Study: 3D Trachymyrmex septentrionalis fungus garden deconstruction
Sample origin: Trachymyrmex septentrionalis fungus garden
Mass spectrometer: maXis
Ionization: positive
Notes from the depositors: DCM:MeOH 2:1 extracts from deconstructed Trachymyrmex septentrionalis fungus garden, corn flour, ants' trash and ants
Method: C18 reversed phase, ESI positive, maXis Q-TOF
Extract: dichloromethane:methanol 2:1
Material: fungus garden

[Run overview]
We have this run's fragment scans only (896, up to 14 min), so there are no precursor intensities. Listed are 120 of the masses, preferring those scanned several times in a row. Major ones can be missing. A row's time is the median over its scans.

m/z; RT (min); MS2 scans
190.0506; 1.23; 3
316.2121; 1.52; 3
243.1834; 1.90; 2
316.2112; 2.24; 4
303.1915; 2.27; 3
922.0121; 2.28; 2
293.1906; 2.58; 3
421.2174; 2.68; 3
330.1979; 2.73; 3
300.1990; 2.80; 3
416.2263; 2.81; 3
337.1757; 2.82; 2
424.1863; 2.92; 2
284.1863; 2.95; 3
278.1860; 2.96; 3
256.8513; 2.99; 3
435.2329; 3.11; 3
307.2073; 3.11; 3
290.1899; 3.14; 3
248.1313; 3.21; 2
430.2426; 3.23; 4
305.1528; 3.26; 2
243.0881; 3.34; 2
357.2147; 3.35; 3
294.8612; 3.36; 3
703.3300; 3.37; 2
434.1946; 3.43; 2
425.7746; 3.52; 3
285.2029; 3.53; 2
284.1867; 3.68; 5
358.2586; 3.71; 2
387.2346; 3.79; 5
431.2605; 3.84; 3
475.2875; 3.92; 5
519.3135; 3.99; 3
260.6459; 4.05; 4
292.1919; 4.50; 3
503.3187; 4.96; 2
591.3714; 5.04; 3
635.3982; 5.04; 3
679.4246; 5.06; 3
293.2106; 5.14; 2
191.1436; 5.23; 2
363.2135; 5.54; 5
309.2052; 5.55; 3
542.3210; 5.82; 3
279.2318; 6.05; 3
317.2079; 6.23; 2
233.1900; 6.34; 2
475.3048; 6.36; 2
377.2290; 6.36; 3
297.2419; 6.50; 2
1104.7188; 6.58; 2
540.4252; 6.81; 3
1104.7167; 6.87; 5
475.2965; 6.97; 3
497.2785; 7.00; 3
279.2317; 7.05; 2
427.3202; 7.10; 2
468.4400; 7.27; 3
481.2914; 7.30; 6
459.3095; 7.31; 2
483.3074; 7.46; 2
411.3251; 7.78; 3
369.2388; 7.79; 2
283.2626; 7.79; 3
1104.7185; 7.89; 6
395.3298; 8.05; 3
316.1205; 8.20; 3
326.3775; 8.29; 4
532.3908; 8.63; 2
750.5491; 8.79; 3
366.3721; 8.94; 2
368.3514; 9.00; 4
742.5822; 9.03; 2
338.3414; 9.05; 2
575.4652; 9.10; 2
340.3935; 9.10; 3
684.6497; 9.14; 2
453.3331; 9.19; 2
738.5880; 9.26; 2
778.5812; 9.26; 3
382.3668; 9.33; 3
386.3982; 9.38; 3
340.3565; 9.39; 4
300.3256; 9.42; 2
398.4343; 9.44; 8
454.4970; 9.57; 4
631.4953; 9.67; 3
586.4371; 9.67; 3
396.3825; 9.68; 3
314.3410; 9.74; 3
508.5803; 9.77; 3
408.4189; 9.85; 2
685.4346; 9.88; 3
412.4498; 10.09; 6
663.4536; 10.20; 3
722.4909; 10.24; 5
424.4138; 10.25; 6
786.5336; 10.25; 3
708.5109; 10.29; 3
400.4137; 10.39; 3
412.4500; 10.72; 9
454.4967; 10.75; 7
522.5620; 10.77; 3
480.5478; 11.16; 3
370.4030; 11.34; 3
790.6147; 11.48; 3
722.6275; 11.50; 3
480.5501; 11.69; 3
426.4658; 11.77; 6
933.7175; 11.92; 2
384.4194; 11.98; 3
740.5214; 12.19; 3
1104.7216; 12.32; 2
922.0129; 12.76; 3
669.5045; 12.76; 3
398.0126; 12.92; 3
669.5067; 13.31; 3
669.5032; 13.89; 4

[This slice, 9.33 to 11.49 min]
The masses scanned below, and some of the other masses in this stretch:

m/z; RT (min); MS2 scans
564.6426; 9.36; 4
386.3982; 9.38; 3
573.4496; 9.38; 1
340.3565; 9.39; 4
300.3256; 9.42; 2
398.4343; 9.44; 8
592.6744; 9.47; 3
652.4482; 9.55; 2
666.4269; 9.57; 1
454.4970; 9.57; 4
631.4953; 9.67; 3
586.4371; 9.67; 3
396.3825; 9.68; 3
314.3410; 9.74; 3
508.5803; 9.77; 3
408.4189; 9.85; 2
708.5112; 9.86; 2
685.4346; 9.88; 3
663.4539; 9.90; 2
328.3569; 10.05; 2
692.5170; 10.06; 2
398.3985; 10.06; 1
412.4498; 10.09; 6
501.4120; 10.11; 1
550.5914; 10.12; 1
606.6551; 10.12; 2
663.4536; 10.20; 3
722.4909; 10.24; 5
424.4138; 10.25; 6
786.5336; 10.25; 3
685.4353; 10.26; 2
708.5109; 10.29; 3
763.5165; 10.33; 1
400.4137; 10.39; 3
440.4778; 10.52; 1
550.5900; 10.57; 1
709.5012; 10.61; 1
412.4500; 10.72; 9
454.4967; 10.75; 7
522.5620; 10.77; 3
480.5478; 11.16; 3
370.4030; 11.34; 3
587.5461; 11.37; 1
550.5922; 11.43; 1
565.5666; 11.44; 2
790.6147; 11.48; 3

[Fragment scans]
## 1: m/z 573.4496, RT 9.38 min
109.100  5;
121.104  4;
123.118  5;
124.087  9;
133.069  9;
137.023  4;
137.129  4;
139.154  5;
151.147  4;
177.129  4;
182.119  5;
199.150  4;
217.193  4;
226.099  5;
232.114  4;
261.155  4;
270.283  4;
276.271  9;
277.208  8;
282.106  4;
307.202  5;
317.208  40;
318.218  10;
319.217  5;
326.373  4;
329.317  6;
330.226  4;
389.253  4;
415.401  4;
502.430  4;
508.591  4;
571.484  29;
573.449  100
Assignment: Tentative composition C34H62NaO5+. A better scan would help confirm this.

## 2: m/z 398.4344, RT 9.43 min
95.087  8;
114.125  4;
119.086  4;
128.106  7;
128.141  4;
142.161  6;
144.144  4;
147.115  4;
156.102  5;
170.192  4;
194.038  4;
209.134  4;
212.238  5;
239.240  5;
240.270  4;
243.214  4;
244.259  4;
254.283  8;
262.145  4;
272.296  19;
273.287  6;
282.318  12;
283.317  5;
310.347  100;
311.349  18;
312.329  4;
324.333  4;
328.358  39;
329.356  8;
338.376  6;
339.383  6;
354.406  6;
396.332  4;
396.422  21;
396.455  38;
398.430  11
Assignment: Composition C26H56NO+; not identified further. A better scan would help confirm this. (p = 0.92).
Annotated peaks: 328.358: C21H46NO+ | 312.329: C20H42NO+ | 310.347: C21H44N+ | 282.318: C19H40N+ | 272.296: C17H38NO+ | 212.238: C14H30N+

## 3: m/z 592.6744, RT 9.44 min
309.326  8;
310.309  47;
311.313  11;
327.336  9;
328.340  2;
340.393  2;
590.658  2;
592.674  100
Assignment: Tentative composition C41H86N+.

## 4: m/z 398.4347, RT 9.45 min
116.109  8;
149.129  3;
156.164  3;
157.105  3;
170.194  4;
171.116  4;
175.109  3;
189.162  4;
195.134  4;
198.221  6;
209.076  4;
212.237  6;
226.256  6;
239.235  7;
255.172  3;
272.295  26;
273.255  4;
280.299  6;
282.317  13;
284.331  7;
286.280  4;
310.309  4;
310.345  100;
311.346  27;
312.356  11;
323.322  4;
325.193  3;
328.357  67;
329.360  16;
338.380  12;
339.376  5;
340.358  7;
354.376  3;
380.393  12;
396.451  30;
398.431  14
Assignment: Tentative composition C26H56NO+. A better scan would help confirm this.

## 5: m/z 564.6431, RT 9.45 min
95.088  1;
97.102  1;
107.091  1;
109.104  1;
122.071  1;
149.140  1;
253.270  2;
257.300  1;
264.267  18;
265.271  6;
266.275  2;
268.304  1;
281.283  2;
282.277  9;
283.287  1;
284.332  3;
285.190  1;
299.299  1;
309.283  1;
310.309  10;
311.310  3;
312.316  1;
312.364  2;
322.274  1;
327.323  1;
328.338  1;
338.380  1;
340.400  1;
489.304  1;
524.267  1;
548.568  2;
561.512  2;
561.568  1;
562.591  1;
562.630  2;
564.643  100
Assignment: Composition C39H82N+; not identified further.

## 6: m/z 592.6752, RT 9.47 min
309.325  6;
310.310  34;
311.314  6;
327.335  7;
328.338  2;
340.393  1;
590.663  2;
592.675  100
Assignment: Tentative composition C41H86N+.

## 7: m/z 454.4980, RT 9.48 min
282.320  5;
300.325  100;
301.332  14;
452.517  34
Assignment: Tentative composition C30H64NO+. (p = 0.81).
Annotated peaks: 300.325: C19H42NO+

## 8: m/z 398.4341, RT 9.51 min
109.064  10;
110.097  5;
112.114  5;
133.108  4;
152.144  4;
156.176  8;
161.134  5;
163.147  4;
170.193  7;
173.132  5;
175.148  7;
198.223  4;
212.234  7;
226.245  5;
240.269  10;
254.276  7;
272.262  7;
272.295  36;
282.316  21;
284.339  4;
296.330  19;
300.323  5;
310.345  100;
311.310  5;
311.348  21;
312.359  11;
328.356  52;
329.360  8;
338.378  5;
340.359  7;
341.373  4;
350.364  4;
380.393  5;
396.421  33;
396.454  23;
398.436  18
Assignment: Composition C26H56NO+; not identified further. A better scan would help confirm this.

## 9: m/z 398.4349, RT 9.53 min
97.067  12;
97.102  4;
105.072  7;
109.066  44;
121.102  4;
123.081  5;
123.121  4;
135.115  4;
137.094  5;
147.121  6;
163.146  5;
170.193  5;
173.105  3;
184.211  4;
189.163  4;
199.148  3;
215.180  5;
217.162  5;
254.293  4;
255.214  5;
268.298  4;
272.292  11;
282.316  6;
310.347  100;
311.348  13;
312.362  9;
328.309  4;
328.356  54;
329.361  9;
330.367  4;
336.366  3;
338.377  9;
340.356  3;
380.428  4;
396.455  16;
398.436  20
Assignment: Tentative composition C26H56NO+. A better scan would help confirm this.

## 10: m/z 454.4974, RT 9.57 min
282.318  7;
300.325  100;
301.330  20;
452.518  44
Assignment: Tentative composition C30H64NO+. (p = 0.81).
Annotated peaks: 300.325: C19H42NO+ | 282.318: C19H40N+

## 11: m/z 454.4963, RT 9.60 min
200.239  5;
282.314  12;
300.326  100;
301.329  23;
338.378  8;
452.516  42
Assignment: Tentative composition C30H64NO+. (p = 0.81).
Annotated peaks: 338.378: C23H48N+ | 300.326: C19H42NO+ | 200.239: C13H30N+

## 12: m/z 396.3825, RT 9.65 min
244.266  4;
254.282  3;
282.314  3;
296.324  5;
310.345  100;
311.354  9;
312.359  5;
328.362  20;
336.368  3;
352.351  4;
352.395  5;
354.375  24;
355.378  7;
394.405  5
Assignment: Tentative composition C25H50NO2+. A better scan would help confirm this.

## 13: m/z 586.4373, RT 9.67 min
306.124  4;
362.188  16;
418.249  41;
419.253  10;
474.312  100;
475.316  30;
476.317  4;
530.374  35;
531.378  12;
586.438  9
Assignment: Ion C36H61NO3P+, likely [M+H]+ of C36H60NO3P; structure open. (p = 0.83).
Chance of each structure for C36H60NO3P [M+H]+: CCCCN(CCCC)P(=O)(Oc1ccc(C(C)(C)C)cc1C(C)(C)C)Oc1ccc(C(C)(C)C)cc1C(C)(C)C (in silico): 0.11 | CC(C)(C)c1cc(C(C)(C)C)c(OP(N)(=O)Oc2c(C(C)(C)C)cc(C(C)(C)C)cc2C(C)(C)C)c(C(C)(C)C)c1 (in silico): 0.03 | none of these: 0.86
Annotated peaks: 586.438: C36H61NO3P+ precursor | 530.374: C32H53NO3P+ | 474.312: C28H45NO3P+ | 362.188: C20H29NO3P+

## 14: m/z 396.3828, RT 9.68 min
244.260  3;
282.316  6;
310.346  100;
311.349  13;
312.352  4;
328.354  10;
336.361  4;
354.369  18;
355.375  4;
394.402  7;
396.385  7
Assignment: Tentative composition C25H50NO2+. A better scan would help confirm this.

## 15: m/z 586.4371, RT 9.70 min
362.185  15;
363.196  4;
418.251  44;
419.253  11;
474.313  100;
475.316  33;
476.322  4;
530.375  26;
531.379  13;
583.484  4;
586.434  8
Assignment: Ion C36H61NO3P+, likely [M+H]+ of C36H60NO3P; structure open. (p = 0.82).
Chance of each structure for C36H60NO3P [M+H]+: CCCCN(CCCC)P(=O)(Oc1ccc(C(C)(C)C)cc1C(C)(C)C)Oc1ccc(C(C)(C)C)cc1C(C)(C)C (in silico): 0.11 | CC(C)(C)c1cc(C(C)(C)C)c(OP(N)(=O)Oc2c(C(C)(C)C)cc(C(C)(C)C)cc2C(C)(C)C)c(C(C)(C)C)c1 (in silico): 0.03 | none of these: 0.86
Annotated peaks: 586.434: C36H61NO3P+ precursor | 530.375: C32H53NO3P+ | 474.313: C28H45NO3P+ | 418.251: C24H37NO3P+

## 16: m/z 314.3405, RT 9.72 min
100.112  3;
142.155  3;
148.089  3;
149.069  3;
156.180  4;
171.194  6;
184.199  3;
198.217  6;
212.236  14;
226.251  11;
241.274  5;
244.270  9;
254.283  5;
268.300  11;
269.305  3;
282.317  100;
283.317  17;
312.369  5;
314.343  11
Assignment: Tentative composition C20H44NO+. A better scan would help confirm this. (p = 0.80).
Annotated peaks: 314.343: C20H44NO+ precursor | 282.317: C19H40N+ | 268.300: C18H38N+

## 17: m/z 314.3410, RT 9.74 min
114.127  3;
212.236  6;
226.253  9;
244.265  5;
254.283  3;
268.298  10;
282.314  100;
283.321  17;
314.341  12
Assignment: Tentative composition C20H44NO+. A better scan would help confirm this.

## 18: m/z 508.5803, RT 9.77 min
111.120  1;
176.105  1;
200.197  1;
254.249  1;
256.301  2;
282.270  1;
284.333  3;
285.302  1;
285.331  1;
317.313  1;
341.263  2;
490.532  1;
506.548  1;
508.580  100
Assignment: Composition C35H74N+; not identified further.

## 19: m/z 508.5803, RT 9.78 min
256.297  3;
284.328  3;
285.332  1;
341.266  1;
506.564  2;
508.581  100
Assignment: Composition C35H74N+; not identified further. A better scan would help confirm this.

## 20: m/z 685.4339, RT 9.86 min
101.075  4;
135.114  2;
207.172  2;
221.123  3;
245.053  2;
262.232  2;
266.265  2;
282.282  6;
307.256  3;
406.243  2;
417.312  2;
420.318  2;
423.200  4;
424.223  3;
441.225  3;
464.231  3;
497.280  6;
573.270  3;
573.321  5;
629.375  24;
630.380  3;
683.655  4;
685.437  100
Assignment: Composition C42H63NaO4P+; not identified further. Another ion of the same compound would help confirm this.

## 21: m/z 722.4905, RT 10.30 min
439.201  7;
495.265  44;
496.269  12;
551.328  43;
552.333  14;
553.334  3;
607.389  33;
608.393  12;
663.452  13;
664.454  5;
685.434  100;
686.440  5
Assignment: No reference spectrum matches. Formula: undetermined.

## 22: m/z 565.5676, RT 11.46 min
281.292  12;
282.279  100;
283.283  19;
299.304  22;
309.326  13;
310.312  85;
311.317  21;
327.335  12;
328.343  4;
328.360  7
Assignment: Tentative composition C36H73N2O2+. This spectrum alone may not be enough to confirm it. (p = 0.72).
Chance of each structure for C36H72N2O2 [M+H]+: N-[2-(hexadecanoylamino)ethyl]octadecanamide, CCCCCCCCCCCCCCCCCC(=O)NCCNC(=O)CCCCCCCCCCCCCCC: 0.10 | CCCCCCCCCCCCCCCC(=O)NCCN(CC)C(=O)CCCCCCCCCCCCCCC (in silico): 0.04 | none of these: 0.86
Annotated peaks: 328.360: C21H46NO+ | 310.312: C20H40NO+ | 309.326: C20H41N2+ | 282.279: C18H36NO+

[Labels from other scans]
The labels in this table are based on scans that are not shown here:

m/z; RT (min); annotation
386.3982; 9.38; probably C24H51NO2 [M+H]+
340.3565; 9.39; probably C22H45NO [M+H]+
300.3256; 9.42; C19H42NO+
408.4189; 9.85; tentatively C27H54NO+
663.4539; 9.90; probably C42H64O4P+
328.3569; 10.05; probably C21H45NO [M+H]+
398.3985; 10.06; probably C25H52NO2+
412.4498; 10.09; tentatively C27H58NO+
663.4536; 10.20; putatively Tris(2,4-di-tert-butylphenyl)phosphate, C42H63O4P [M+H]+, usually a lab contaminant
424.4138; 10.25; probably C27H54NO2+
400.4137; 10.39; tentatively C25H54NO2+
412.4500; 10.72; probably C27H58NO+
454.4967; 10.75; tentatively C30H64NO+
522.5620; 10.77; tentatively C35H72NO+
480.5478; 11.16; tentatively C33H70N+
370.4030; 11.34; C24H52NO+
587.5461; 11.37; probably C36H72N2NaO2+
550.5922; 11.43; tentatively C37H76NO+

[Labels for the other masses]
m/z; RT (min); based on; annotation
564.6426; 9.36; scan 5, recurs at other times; probably C39H82N+ (perhaps background, or a peak's tail)
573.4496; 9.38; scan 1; tentatively C34H62NaO5+
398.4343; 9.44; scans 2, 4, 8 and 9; probably C26H56NO+
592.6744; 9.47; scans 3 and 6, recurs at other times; tentatively C41H86N+ (perhaps background, or a peak's tail)
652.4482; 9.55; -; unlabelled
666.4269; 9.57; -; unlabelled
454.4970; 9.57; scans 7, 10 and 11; tentatively C30H64NO+
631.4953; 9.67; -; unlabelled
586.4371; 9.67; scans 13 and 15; probably C36H60NO3P [M+H]+
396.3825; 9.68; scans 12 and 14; tentatively C25H50NO2+
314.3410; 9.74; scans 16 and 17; tentatively C20H44NO+
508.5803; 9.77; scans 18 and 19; probably C35H74N+
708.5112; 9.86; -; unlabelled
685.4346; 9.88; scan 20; probably C42H63NaO4P+
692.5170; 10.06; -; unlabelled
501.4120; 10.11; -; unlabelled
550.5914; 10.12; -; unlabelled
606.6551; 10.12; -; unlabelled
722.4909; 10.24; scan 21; unlabelled
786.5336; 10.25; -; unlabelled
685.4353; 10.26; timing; probably [M+Na]+ of the molecule that gives 663.4536 (putatively Tris(2,4-di-tert-butylphenyl)phosphate), usually a lab contaminant
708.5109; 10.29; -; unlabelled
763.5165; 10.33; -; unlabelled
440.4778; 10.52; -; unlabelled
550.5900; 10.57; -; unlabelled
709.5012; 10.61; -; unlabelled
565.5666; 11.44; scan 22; tentatively C36H73N2O2+
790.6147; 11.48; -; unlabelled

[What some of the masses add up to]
- At 10.20 min, 2 masses probably come from one molecule, putatively Tris(2,4-di-tert-butylphenyl)phosphate (C42H63O4P), usually a lab contaminant: 663.4536 [M+H]+ and 685.4353 [M+Na]+.